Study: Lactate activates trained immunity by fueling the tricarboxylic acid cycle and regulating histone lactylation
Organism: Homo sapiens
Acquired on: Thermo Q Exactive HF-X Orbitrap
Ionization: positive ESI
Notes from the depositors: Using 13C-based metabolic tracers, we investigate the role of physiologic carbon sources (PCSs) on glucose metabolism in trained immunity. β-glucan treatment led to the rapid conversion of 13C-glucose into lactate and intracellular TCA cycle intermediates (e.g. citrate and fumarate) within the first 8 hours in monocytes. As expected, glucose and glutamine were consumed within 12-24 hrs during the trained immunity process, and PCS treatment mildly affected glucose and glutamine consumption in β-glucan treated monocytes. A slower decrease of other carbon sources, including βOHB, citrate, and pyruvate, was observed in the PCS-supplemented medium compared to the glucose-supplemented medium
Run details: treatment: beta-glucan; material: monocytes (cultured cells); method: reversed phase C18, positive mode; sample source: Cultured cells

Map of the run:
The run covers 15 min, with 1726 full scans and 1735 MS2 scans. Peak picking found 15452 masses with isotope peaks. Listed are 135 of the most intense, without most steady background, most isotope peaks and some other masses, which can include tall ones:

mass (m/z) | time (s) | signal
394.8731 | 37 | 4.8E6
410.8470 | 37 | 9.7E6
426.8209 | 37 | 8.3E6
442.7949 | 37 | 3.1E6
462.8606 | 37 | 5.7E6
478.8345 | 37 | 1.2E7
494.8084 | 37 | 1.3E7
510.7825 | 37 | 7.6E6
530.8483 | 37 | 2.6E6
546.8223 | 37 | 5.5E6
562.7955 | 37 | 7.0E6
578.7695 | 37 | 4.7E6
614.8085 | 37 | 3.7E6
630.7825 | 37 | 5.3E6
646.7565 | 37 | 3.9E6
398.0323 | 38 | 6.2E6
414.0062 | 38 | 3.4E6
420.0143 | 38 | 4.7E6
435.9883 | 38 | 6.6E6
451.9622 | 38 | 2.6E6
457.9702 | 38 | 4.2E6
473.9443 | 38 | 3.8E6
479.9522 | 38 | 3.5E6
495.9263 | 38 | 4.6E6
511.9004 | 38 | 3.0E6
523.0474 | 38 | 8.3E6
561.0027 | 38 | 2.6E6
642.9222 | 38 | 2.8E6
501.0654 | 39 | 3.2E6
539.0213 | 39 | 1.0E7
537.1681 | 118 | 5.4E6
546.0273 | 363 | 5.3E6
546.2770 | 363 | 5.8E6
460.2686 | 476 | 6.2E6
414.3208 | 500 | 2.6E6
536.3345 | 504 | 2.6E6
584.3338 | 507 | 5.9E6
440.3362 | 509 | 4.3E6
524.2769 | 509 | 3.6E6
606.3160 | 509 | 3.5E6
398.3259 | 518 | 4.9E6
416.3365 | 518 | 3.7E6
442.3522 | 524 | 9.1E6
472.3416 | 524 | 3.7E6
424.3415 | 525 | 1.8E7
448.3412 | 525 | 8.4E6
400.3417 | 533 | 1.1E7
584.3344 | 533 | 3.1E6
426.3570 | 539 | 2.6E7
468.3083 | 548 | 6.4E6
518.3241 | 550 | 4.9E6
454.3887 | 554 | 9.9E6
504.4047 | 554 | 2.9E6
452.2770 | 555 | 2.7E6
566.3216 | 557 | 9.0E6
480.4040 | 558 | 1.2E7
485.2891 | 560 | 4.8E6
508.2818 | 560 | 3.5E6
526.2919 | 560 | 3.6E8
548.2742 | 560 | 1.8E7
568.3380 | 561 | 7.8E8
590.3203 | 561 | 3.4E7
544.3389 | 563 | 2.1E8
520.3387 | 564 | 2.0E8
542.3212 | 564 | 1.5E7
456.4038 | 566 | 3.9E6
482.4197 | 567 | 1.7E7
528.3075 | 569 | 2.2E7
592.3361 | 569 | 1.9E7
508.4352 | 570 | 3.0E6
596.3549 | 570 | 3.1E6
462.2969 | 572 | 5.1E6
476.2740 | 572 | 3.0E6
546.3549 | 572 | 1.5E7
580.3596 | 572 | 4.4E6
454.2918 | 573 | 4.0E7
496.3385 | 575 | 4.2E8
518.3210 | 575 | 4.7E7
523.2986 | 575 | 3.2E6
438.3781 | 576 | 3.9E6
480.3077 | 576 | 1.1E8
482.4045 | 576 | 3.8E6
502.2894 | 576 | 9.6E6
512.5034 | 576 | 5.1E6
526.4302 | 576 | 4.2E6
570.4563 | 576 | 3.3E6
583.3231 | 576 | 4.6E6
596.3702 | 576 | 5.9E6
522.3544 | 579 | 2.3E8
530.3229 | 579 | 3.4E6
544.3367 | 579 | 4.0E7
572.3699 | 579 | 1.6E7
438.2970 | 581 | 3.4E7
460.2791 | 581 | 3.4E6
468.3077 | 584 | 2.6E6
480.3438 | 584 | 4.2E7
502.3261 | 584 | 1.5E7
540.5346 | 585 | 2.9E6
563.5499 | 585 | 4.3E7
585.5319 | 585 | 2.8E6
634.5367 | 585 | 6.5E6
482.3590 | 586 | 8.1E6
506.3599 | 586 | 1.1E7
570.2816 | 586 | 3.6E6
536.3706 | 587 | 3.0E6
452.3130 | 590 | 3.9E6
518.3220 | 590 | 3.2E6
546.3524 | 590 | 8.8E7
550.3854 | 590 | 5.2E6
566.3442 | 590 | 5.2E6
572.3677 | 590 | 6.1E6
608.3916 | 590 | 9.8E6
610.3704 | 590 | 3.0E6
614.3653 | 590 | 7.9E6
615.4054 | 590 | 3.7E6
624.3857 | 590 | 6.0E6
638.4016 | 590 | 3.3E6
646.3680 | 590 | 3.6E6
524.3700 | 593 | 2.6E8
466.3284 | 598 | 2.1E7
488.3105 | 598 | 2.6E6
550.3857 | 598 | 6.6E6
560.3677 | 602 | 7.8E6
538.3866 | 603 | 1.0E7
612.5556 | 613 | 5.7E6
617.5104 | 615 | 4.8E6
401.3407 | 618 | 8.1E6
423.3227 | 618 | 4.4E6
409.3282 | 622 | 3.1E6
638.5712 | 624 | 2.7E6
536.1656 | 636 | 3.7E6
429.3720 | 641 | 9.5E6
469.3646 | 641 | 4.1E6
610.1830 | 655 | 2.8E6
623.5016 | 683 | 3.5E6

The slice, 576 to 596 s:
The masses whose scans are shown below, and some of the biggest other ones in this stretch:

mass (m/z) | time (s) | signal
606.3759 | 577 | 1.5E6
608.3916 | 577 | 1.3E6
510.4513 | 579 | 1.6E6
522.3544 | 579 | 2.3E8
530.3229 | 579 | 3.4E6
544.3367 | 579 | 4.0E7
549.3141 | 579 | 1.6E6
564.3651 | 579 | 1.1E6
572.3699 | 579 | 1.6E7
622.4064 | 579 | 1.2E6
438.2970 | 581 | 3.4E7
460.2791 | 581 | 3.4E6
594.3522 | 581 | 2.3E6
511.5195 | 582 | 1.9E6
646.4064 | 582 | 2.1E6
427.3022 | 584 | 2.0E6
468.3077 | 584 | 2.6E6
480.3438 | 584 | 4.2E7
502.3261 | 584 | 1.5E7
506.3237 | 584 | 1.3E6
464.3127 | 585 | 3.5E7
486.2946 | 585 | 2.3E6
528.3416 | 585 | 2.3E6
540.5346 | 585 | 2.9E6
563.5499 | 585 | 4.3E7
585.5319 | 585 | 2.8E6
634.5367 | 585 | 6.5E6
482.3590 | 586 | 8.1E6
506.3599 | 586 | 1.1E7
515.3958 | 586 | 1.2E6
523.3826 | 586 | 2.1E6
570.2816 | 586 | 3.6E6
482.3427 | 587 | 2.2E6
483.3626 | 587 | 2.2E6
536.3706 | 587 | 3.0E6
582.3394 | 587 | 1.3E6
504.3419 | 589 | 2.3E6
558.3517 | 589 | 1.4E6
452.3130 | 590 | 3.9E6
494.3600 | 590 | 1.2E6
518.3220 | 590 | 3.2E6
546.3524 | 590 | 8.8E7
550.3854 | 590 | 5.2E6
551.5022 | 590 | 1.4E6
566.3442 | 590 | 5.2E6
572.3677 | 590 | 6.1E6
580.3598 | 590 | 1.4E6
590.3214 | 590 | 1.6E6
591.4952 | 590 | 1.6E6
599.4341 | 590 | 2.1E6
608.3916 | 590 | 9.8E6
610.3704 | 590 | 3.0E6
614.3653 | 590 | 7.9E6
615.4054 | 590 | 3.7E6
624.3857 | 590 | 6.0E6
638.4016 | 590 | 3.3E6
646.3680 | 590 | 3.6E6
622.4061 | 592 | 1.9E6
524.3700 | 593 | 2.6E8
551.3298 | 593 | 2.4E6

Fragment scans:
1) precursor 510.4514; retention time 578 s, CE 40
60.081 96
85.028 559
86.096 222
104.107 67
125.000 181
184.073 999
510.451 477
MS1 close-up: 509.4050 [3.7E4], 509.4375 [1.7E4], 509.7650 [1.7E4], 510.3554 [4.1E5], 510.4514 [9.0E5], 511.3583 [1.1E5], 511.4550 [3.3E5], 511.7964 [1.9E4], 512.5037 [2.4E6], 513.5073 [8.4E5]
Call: Lipid: CAR 24:1 (C31H59NO4, [M+H]+).
Peak assignments:
- 510.451 C31H60NO4+ (precursor)
- 104.107 C5H14NO+
- 86.096 C5H12N+
- 85.028 C4H5O2+
- 60.081 C3H10N+

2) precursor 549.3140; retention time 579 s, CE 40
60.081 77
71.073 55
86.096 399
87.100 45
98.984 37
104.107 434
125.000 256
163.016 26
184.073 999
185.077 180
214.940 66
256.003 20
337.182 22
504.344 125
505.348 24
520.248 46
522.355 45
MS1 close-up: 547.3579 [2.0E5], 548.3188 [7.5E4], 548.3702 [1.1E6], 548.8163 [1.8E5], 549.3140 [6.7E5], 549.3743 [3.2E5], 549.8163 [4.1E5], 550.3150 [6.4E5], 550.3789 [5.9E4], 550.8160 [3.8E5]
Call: Fragments with one fitting formula: 104.107 C5H14NO+, 86.096 C5H12N+, 60.081 C3H10N+. The spectrum may be mixed.

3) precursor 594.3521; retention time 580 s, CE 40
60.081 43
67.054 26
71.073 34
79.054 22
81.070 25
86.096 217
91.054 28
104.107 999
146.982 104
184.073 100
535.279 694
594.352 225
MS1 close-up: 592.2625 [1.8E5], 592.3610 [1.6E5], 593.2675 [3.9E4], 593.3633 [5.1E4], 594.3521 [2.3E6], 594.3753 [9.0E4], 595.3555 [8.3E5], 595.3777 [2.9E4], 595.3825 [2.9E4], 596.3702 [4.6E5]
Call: A weak lead: LPC 22:4, C30H54NO7P, [M+Na]+.
Peak assignments:
- 594.352 C30H54NNaO7P+ (precursor)
- 535.279 C27H45NaO7P+ (loss of C3H9N)
- 146.982 C2H5NaO4P+
- 104.107 C5H14NO+
- 86.096 C5H12N+
- 60.081 C3H10N+

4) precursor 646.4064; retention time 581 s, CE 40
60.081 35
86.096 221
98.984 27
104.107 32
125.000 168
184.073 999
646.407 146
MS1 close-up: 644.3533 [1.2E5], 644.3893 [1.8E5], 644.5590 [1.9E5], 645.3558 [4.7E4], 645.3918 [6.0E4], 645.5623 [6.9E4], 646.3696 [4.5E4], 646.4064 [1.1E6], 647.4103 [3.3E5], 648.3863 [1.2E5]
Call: Best ion formula, uncertain: C33H61NO9P+.
Peak assignments:
- 646.407 C33H61NO9P+ (precursor)
- 125.000 C2H6O4P+
- 86.096 C5H12N+

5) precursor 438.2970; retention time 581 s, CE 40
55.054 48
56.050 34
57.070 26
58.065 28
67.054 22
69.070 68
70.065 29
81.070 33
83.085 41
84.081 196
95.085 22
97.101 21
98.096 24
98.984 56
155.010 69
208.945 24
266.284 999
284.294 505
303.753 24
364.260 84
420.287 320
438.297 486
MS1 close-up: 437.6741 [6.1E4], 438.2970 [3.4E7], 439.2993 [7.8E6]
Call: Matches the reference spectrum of LPE O-16:1: C21H44NO6P, ion [M+H]+. Belongs to ether lysophosphatidylethanolamine.
Peak assignments:
- 438.297 C21H45NO6P+ (precursor)
- 420.287 C21H43NO5P+ (loss of H2O)
- 364.260 C18H39NO4P+ (loss of C3H6O2)
- 284.294 C18H38NO+ (loss of C3H7O5P)
- 266.284 C18H36N+ (loss of C3H9O6P)
- 155.010 C3H8O5P+
- 98.984 H4O4P+
- 98.096 C6H12N+
- 97.101 C7H13+
- 95.085 C7H11+
- 84.081 C5H10N+
- 83.085 C6H11+
- 81.070 C6H9+

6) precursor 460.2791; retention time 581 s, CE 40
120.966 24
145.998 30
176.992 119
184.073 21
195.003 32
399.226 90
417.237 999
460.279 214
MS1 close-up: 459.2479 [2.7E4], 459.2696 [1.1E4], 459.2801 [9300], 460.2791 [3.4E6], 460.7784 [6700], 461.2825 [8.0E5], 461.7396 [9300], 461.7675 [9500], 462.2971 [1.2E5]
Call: Appears at about the same time as scan 5, and together they fit one molecule, C21H44NO6P, as [M+H]+ there and [M+Na]+ here. A weak lead: LPE O-16:1, C21H44NO6P, [M+Na]+.
Peak assignments:
- 460.279 C21H44NNaO6P+ (precursor)
- 417.237 C19H39NaO6P+ (loss of C2H5N)
- 399.226 C19H37NaO5P+ (loss of C2H7NO)
- 176.992 C3H7NaO5P+

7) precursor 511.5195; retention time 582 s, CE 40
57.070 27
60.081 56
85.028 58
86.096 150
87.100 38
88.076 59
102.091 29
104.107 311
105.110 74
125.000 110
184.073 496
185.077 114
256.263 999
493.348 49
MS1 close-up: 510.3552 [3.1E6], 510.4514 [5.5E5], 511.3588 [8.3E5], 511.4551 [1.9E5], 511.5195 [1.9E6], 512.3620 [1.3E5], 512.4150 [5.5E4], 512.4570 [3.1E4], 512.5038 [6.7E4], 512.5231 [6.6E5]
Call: The ion at 256.263 would be the monomer if this is a proton-bound dimer. Fragments with one fitting formula: 104.107 C5H14NO+, 88.076 C4H10NO+, 86.096 C5H12N+, 85.028 C4H5O2+, 60.081 C3H10N+.

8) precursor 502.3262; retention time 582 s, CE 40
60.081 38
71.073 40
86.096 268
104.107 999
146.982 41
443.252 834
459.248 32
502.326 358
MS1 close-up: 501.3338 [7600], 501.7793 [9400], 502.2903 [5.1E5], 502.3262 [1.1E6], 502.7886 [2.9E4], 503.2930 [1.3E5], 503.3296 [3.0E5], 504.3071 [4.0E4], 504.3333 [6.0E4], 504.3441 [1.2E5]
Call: Ion C24H50NNaO6P+, likely [M+Na]+ of C24H50NO6P; structure open.
Peak assignments:
- 502.326 C24H50NNaO6P+ (precursor)
- 443.252 C21H41NaO6P+ (loss of C3H9N)
- 146.982 C2H5NaO4P+
- 104.107 C5H14NO+
- 86.096 C5H12N+

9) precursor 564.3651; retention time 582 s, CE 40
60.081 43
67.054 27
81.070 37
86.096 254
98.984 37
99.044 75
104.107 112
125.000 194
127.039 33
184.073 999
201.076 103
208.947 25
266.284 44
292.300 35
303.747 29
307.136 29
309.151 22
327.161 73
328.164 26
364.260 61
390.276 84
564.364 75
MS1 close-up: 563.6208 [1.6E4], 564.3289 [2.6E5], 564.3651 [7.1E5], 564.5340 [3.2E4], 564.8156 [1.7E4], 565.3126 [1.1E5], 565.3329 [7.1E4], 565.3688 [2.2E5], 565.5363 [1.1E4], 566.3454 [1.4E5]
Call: Likely the lipid PC 20:1 (C28H54NO8P, [M+H]+).
Peak assignments:
- 564.364 C28H55NO8P+ (precursor)
- 390.276 C20H41NO4P+ (loss of C8H14O4)
- 364.260 C18H39NO4P+
- 266.284 C18H36N+
- 201.076 C9H13O5+
- 125.000 C2H6O4P+
- 104.107 C5H14NO+
- 99.044 C5H7O2+
- 86.096 C5H12N+
- 60.081 C3H10N+

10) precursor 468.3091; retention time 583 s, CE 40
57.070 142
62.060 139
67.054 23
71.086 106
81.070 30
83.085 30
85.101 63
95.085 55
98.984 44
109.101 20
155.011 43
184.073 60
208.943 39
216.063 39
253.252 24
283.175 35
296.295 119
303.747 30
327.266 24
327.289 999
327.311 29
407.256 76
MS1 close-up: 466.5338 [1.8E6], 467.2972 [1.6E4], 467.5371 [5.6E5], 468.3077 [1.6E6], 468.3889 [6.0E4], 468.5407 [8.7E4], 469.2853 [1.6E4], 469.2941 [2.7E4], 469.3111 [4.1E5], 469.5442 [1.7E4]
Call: Ion formula C22H47NO7P+; adduct and structure open. Likely class: Glycerophospholipids.
Peak assignments:
- 407.256 C20H40O6P+ (loss of C2H7NO)
- 327.289 C20H39O3+ (loss of C2H8NO4P)
- 296.295 C19H38NO+ (loss of C3H9O6P)
- 155.011 C3H8O5P+
- 98.984 H4O4P+
- 95.085 C7H11+
- 85.101 C6H13+
- 71.086 C5H11+
- 62.060 C2H8NO+
- 57.070 C4H9+

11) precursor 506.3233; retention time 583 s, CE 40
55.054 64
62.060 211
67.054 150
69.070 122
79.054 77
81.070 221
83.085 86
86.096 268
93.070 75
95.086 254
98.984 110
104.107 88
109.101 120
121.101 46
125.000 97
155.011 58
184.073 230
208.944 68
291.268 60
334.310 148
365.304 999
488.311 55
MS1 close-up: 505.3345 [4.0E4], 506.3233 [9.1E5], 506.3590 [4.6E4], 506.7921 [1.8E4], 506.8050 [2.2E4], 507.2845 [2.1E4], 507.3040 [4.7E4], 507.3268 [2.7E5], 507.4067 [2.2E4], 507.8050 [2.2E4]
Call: Ion formula C25H49NO7P+; adduct and structure open.
Peak assignments:
- 488.311 C25H47NO6P+ (loss of H2O)
- 365.304 C23H41O3+ (loss of C2H8NO4P)
- 334.310 C22H40NO+ (loss of C3H9O6P)
- 291.268 C20H35O+
- 155.011 C3H8O5P+
- 125.000 C2H6O4P+
- 121.101 C9H13+
- 109.101 C8H13+
- 104.107 C5H14NO+
- 98.984 H4O4P+
- 95.086 C7H11+
- 93.070 C7H9+
- 86.096 C5H12N+
- 83.085 C6H11+
- 81.070 C6H9+
- 79.054 C6H7+
- 69.070 C5H9+
- 67.054 C5H7+
- 62.060 C2H8NO+
- 55.054 C4H7+

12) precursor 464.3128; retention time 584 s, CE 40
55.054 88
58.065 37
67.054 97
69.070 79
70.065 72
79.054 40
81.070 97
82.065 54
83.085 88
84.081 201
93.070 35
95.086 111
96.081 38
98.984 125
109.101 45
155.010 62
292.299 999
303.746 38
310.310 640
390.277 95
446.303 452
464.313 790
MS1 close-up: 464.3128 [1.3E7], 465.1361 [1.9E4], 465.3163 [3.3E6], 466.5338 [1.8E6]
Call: Ion C23H47NO6P+, likely [M+H]+ of C23H46NO6P; structure open. Likely class: Glycerophospholipids.
Candidates for C23H46NO6P [M+H]+, with the chance of each:
- CCCCCC=CCC=CCCCCCCCCNCCOP(=O)(O)OCC(O)CO (in silico), p=0.13
- other, p=0.87
Peak assignments:
- 464.313 C23H47NO6P+ (precursor)
- 446.303 C23H45NO5P+ (loss of H2O)
- 390.277 C20H41NO4P+ (loss of C3H6O2)
- 310.310 C20H40NO+ (loss of C3H7O5P)
- 292.299 C20H38N+ (loss of C3H9O6P)
- 155.010 C3H8O5P+
- 109.101 C8H13+
- 98.984 H4O4P+
- 95.086 C7H11+
- 84.081 C5H10N+
- 83.085 C6H11+
- 82.065 C5H8N+
- 81.070 C6H9+
- 70.065 C4H8N+
- 69.070 C5H9+
- 67.054 C5H7+
- 55.054 C4H7+

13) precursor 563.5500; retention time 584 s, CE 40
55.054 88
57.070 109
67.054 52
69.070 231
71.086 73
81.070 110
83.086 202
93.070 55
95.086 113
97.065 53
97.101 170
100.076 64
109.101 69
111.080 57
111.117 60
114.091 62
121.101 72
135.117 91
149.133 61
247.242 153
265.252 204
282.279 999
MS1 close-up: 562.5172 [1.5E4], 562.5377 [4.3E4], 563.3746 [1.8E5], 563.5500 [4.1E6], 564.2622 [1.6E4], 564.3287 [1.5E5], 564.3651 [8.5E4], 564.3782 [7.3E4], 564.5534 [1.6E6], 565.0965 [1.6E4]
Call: Ion formula C36H71N2O2+; adduct and structure open. Likely class: Fatty Acyls.
Peak assignments:
- 282.279 C18H36NO+
- 265.252 C18H33O+
- 247.242 C18H31+
- 149.133 C11H17+
- 135.117 C10H15+
- 121.101 C9H13+
- 114.091 C6H12NO+
- 111.117 C8H15+
- 111.080 C7H11O+
- 109.101 C8H13+
- 100.076 C5H10NO+
- 97.101 C7H13+
- 97.065 C6H9O+
- 95.086 C7H11+
- 93.070 C7H9+
- 83.086 C6H11+
- 81.070 C6H9+
- 71.086 C5H11+
- 69.070 C5H9+
- 67.054 C5H7+
- 57.070 C4H9+
- 55.054 C4H7+

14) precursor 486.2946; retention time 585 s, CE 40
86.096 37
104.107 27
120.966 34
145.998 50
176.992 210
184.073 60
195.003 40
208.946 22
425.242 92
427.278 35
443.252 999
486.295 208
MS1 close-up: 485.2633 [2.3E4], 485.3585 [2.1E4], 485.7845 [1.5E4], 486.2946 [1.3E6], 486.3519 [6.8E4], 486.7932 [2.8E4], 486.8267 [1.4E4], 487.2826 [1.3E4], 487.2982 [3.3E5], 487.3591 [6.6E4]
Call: Appears at about the same time as scan 12, and the two masses fit one molecule, C23H46NO6P, as [M+H]+ there and [M+Na]+ here. Likely the lipid LPE O-18:2 (C23H46NO6P, [M+Na]+).
Peak assignments:
- 486.295 C23H46NNaO6P+ (precursor)
- 443.252 C21H41NaO6P+ (loss of C2H5N)
- 425.242 C21H39NaO5P+ (loss of C2H7NO)
- 195.003 C3H9NaO6P+
- 176.992 C3H7NaO5P+
- 145.998 C2H6NNaO3P+

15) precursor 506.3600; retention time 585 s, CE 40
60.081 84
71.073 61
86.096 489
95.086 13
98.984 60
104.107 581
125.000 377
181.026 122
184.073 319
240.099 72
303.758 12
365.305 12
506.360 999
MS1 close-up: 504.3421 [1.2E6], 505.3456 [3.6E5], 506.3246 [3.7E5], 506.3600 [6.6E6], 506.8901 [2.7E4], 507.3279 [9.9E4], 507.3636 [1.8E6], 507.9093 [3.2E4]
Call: Ion C26H53NO6P+, likely [M+H]+ of C26H52NO6P; structure open. Likely class: Glycerophospholipids.
Peak assignments:
- 506.360 C26H53NO6P+ (precursor)
- 240.099 C8H19NO5P+
- 181.026 C5H10O5P+
- 125.000 C2H6O4P+
- 104.107 C5H14NO+
- 98.984 H4O4P+
- 86.096 C5H12N+
- 60.081 C3H10N+

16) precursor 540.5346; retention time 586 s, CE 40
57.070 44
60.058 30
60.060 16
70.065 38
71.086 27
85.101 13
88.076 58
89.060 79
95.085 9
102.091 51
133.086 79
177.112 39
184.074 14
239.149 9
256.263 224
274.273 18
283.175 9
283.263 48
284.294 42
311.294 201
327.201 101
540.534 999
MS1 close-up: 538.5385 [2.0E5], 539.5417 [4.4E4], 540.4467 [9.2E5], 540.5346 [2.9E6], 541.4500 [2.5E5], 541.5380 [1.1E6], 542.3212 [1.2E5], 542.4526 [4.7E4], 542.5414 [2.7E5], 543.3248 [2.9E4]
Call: Ion formula C34H70NO3+; adduct and structure open.
Candidates for C34H69NO3 [M+H]+, with the chance of each:
- 2-[dodecyl(2-hydroxyethyl)amino]ethyl octadecanoate, CCCCCCCCCCCCCCCCCC(=O)OCCN(CCO)CCCCCCCCCCCC, p=0.14
- other, p=0.86
Peak assignments:
- 540.534 C34H70NO3+ (precursor)
- 311.294 C20H39O2+
- 284.294 C18H38NO+
- 283.263 C18H35O2+
- 274.273 C16H36NO2+
- 256.263 C16H34NO+
- 102.091 C5H12NO+
- 95.085 C7H11+
- 88.076 C4H10NO+
- 85.101 C6H13+
- 71.086 C5H11+
- 70.065 C4H8N+
- 57.070 C4H9+

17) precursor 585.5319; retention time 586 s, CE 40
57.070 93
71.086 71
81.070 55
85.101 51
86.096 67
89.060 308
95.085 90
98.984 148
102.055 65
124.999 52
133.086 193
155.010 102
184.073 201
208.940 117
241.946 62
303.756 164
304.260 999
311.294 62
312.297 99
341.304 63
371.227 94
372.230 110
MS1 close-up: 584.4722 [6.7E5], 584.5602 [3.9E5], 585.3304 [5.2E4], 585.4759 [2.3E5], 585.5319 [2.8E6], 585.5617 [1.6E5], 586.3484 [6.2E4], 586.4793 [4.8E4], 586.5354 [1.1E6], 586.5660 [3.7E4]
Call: Ion formula C36H70N2NaO2+; adduct and structure open. This ion alone may not settle the call.
Peak assignments:
- 311.294 C20H39O2+
- 304.260 C18H35NNaO+
- 102.055 C4H8NO2+
- 95.085 C7H11+
- 86.096 C5H12N+
- 85.101 C6H13+
- 81.070 C6H9+
- 71.086 C5H11+
- 57.070 C4H9+

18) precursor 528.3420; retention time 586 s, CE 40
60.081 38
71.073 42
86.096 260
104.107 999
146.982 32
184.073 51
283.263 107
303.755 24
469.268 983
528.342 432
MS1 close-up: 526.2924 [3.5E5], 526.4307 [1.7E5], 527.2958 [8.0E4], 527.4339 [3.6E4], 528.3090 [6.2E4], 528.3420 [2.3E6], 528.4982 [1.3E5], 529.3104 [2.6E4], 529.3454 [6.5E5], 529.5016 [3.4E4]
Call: Appears at about the same time as scan 15, and the two masses fit one molecule, C26H52NO6P, as [M+H]+ there and [M+Na]+ here. Likely the lipid LPC O-18:2 (C26H52NO6P, [M+Na]+).
Peak assignments:
- 528.342 C26H52NNaO6P+ (precursor)
- 469.268 C23H43NaO6P+ (loss of C3H9N)
- 283.263 C18H35O2+
- 104.107 C5H14NO+
- 86.096 C5H12N+

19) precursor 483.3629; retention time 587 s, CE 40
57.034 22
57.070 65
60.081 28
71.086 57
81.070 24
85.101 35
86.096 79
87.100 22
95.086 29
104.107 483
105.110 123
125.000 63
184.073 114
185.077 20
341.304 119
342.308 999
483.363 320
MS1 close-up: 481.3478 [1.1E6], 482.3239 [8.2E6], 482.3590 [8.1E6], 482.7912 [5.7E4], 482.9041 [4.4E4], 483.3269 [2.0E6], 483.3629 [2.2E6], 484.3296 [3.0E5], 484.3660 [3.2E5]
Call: Ion formula C24H53NO6P+; adduct and structure open. What was isolated is the M+1 isotope of that ion. The spectrum may be mixed.

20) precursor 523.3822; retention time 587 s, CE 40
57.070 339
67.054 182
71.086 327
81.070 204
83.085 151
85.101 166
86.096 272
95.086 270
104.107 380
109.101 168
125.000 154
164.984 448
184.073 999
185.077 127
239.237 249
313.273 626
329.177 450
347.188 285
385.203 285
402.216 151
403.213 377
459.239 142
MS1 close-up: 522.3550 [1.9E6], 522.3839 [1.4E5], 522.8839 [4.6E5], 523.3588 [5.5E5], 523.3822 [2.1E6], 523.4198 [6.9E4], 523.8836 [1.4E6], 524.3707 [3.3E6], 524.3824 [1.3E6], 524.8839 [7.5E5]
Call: Fragments with one fitting formula: 109.101 C8H13+, 104.107 C5H14NO+, 95.086 C7H11+, 86.096 C5H12N+, 85.101 C6H13+, 83.085 C6H11+, 81.070 C6H9+, 71.086 C5H11+, 67.054 C5H7+, 57.070 C4H9+. The spectrum may be mixed.

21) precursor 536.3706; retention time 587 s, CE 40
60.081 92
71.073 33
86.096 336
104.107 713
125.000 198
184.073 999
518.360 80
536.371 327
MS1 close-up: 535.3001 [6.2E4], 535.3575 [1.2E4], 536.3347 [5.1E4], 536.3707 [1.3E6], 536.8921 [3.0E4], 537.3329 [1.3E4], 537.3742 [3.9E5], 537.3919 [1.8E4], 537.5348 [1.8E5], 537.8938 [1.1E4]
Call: Level 3: LPC 19:1 | C27H54NO7P | [M+H]+.
Peak assignments:
- 536.371 C27H55NO7P+ (precursor)
- 518.360 C27H53NO6P+ (loss of H2O)
- 125.000 C2H6O4P+
- 104.107 C5H14NO+
- 86.096 C5H12N+
- 60.081 C3H10N+

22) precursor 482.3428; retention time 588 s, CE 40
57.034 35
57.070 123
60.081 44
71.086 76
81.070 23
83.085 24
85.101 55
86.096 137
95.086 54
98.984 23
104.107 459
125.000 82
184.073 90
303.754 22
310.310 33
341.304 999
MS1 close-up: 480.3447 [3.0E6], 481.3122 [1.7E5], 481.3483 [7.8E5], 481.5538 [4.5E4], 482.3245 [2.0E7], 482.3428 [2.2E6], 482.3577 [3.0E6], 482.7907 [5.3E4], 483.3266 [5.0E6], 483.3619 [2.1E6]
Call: Fragments with one fitting formula: 104.107 C5H14NO+, 95.086 C7H11+, 86.096 C5H12N+, 85.101 C6H13+, 71.086 C5H11+, 57.070 C4H9+. The spectrum may be mixed.

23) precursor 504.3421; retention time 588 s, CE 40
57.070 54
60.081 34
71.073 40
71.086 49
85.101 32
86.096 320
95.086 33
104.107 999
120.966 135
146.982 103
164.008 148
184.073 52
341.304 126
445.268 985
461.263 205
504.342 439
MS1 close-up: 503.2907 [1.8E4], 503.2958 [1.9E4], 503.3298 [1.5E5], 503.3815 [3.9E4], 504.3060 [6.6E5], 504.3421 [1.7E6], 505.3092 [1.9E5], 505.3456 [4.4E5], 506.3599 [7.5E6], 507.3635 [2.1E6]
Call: A weak lead: LPC O-16:0, C24H52NO6P, [M+Na]+.
Peak assignments:
- 504.342 C24H52NNaO6P+ (precursor)
- 445.268 C21H43NaO6P+ (loss of C3H9N)
- 341.304 C21H41O3+
- 164.008 C2H8NNaO4P+
- 146.982 C2H5NaO4P+
- 104.107 C5H14NO+
- 86.096 C5H12N+
- 71.086 C5H11+
- 57.070 C4H9+

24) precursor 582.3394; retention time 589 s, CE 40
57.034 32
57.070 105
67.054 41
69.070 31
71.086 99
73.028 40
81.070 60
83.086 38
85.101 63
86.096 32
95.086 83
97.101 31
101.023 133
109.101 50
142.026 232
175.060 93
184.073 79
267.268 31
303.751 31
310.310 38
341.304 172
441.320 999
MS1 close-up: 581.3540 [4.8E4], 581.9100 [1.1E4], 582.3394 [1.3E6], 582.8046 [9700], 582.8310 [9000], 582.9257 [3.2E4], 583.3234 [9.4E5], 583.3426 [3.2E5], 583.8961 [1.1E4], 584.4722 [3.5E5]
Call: Ion formula C27H53NO10P+; adduct and structure open. Likely class: Glycerophospholipids.
Peak assignments:
- 441.320 C25H45O6+ (loss of C2H8NO4P)
- 341.304 C21H41O3+
- 175.060 C7H11O5+
- 142.026 C2H9NO4P+
- 109.101 C8H13+
- 101.023 C4H5O3+
- 95.086 C7H11+
- 85.101 C6H13+
- 81.070 C6H9+
- 71.086 C5H11+
- 67.054 C5H7+
- 57.070 C4H9+

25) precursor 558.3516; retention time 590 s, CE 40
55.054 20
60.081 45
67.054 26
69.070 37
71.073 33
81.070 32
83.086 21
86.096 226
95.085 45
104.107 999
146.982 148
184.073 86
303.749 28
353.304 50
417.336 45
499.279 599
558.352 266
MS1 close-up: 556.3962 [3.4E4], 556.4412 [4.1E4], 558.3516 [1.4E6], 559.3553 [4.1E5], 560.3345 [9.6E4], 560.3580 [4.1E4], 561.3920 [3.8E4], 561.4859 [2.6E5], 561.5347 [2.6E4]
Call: Elutes with scan 21, and the two masses fit one molecule, C27H54NO7P, as [M+H]+ there and [M+Na]+ here. A weak lead: LPC 19:1, C27H54NO7P, [M+Na]+.
Peak assignments:
- 558.352 C27H54NNaO7P+ (precursor)
- 499.279 C24H45NaO7P+ (loss of C3H9N)
- 353.304 C22H41O3+
- 146.982 C2H5NaO4P+
- 104.107 C5H14NO+
- 95.085 C7H11+
- 86.096 C5H12N+
- 60.081 C3H10N+

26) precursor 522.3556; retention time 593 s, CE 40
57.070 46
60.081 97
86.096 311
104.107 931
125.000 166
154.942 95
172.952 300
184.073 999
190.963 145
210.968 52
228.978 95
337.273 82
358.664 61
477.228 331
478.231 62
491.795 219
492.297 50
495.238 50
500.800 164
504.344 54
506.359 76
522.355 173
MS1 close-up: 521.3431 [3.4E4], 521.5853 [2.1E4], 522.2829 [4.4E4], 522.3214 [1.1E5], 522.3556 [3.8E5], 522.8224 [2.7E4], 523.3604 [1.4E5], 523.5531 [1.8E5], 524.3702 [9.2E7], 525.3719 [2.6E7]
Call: Lipid: LPC 18:1 (C26H52NO7P, [M+H]+). Double-bond position and branching are not determined.
Peak assignments:
- 522.355 C26H53NO7P+ (precursor)
- 504.344 C26H51NO6P+ (loss of H2O)
- 337.273 C21H37O3+
- 125.000 C2H6O4P+
- 104.107 C5H14NO+
- 86.096 C5H12N+
- 60.081 C3H10N+
- 57.070 C4H9+

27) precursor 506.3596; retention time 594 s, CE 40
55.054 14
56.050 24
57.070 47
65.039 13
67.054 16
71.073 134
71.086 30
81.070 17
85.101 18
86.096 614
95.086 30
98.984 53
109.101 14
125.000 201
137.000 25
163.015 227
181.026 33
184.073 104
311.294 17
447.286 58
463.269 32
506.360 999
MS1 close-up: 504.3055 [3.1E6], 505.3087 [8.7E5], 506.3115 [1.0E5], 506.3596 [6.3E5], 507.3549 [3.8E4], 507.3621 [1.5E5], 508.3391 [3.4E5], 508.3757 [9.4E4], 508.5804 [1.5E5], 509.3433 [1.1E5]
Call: Comes out with scan 18, and together they fit one molecule, C26H52NO6P, as [M+Na]+ there and [M+H]+ here. So this ion is probably C26H53NO6P+.
Peak assignments:
- 506.360 C26H53NO6P+ (precursor)
- 447.286 C23H44O6P+ (loss of C3H9N)
- 181.026 C5H10O5P+
- 163.015 C5H8O4P+
- 137.000 C3H6O4P+
- 125.000 C2H6O4P+
- 98.984 H4O4P+
- 95.086 C7H11+
- 86.096 C5H12N+
- 71.086 C5H11+
- 57.070 C4H9+

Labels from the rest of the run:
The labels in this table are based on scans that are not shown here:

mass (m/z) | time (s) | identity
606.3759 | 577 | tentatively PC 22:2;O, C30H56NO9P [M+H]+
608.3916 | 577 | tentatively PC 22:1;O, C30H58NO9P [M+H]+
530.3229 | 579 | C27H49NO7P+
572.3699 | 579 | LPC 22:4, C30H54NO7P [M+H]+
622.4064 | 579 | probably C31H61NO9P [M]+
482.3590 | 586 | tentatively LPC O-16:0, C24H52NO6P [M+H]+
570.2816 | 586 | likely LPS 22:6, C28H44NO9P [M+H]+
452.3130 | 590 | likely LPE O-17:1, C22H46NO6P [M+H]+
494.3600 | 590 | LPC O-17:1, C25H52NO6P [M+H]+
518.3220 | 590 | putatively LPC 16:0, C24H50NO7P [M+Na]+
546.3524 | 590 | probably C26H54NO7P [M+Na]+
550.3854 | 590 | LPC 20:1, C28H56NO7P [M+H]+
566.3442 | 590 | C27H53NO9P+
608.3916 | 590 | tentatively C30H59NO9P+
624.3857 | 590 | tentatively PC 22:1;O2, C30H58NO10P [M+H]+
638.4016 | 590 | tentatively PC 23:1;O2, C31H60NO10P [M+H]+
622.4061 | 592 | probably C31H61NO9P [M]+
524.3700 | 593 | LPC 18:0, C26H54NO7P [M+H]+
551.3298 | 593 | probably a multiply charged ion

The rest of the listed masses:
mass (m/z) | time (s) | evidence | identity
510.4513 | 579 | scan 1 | CAR 24:1, C31H59NO4 [M+H]+
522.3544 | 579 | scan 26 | LPC 18:1, C26H52NO7P [M+H]+
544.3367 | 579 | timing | probably [M+Na]+ of the molecule that gives 522.3544 (LPC 18:1)
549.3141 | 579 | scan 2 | no label
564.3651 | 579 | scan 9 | likely PC 20:1, C28H54NO8P [M+H]+
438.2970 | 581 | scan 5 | putatively LPE O-16:1, C21H44NO6P [M+H]+
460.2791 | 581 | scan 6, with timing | probably [M+Na]+ of the molecule that gives 438.2970 (putatively LPE O-16:1)
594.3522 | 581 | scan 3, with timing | probably [M+Na]+ of the molecule that gives 572.3699 (LPC 22:4)
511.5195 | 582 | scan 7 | no label
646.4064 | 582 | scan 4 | tentatively C33H61NO9P+
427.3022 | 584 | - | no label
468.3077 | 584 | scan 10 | C22H47NO7P+
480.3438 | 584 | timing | probably [M+H]+ of the molecule that gives 502.3261 (C24H50NO6P)
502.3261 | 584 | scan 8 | probably C24H50NO6P [M+Na]+
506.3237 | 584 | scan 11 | C25H49NO7P+
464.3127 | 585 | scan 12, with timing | probably [M+H]+ of the molecule that gives 486.2946 (likely LPE O-18:2)
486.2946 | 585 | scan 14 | likely LPE O-18:2, C23H46NO6P [M+Na]+
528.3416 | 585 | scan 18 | likely LPC O-18:2, C26H52NO6P [M+Na]+
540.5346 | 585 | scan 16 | C34H70NO3+
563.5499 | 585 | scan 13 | C36H71N2O2+
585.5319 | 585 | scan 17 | probably C36H70N2NaO2+
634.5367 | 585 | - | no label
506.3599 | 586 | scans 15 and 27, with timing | probably [M+H]+ of the molecule that gives 528.3416 (likely LPC O-18:2)
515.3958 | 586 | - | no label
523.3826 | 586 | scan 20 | no label
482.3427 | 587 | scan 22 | no label
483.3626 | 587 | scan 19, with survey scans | probably an isotope peak of 482.3590
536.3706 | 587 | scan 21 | LPC 19:1, C27H54NO7P [M+H]+
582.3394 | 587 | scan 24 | C27H53NO10P+
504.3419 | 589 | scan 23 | tentatively LPC O-16:0, C24H52NO6P [M+Na]+
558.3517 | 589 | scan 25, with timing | probably [M+Na]+ of the molecule that gives 536.3706 (LPC 19:1)
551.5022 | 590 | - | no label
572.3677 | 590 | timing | probably [M+Na]+ of the molecule that gives 550.3854 (LPC 20:1)
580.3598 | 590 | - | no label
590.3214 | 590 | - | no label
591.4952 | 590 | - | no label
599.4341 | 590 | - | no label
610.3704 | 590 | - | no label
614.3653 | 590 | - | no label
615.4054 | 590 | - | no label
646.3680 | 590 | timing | probably [M+Na]+ of the molecule that gives 624.3857 (tentatively PC 22:1;O2)

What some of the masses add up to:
- At 579 s, 2 masses probably come from one molecule, LPC 18:1 (C26H52NO7P): 522.3544 [M+H]+ and 544.3367 [M+Na]+.
- At 579 s, 2 masses probably come from one molecule, LPC 22:4 (C30H54NO7P): 572.3699 [M+H]+ and 594.3522 [M+Na]+.
- At 581 s, 2 masses probably come from one molecule, putatively LPE O-16:1 (C21H44NO6P): 438.2970 [M+H]+ and 460.2791 [M+Na]+.
- At 584 s, 2 masses probably come from one molecule, C24H50NO6P: 502.3261 [M+Na]+ and 480.3438 [M+H]+.
- At 585 s, 2 masses probably come from one molecule, likely LPC O-18:2 (C26H52NO6P): 528.3416 [M+Na]+ and 506.3599 [M+H]+.
- At 585 s, 2 masses probably come from one molecule, likely LPE O-18:2 (C23H46NO6P): 486.2946 [M+Na]+ and 464.3127 [M+H]+.
- At 587 s, 2 masses probably come from one molecule, LPC 19:1 (C27H54NO7P): 536.3706 [M+H]+ and 558.3517 [M+Na]+.
- At 590 s, 2 masses probably come from one molecule, LPC 20:1 (C28H56NO7P): 550.3854 [M+H]+ and 572.3677 [M+Na]+.
- At 590 s, 2 masses probably come from one molecule, tentatively PC 22:1;O2 (C30H58NO10P): 624.3857 [M+H]+ and 646.3680 [M+Na]+.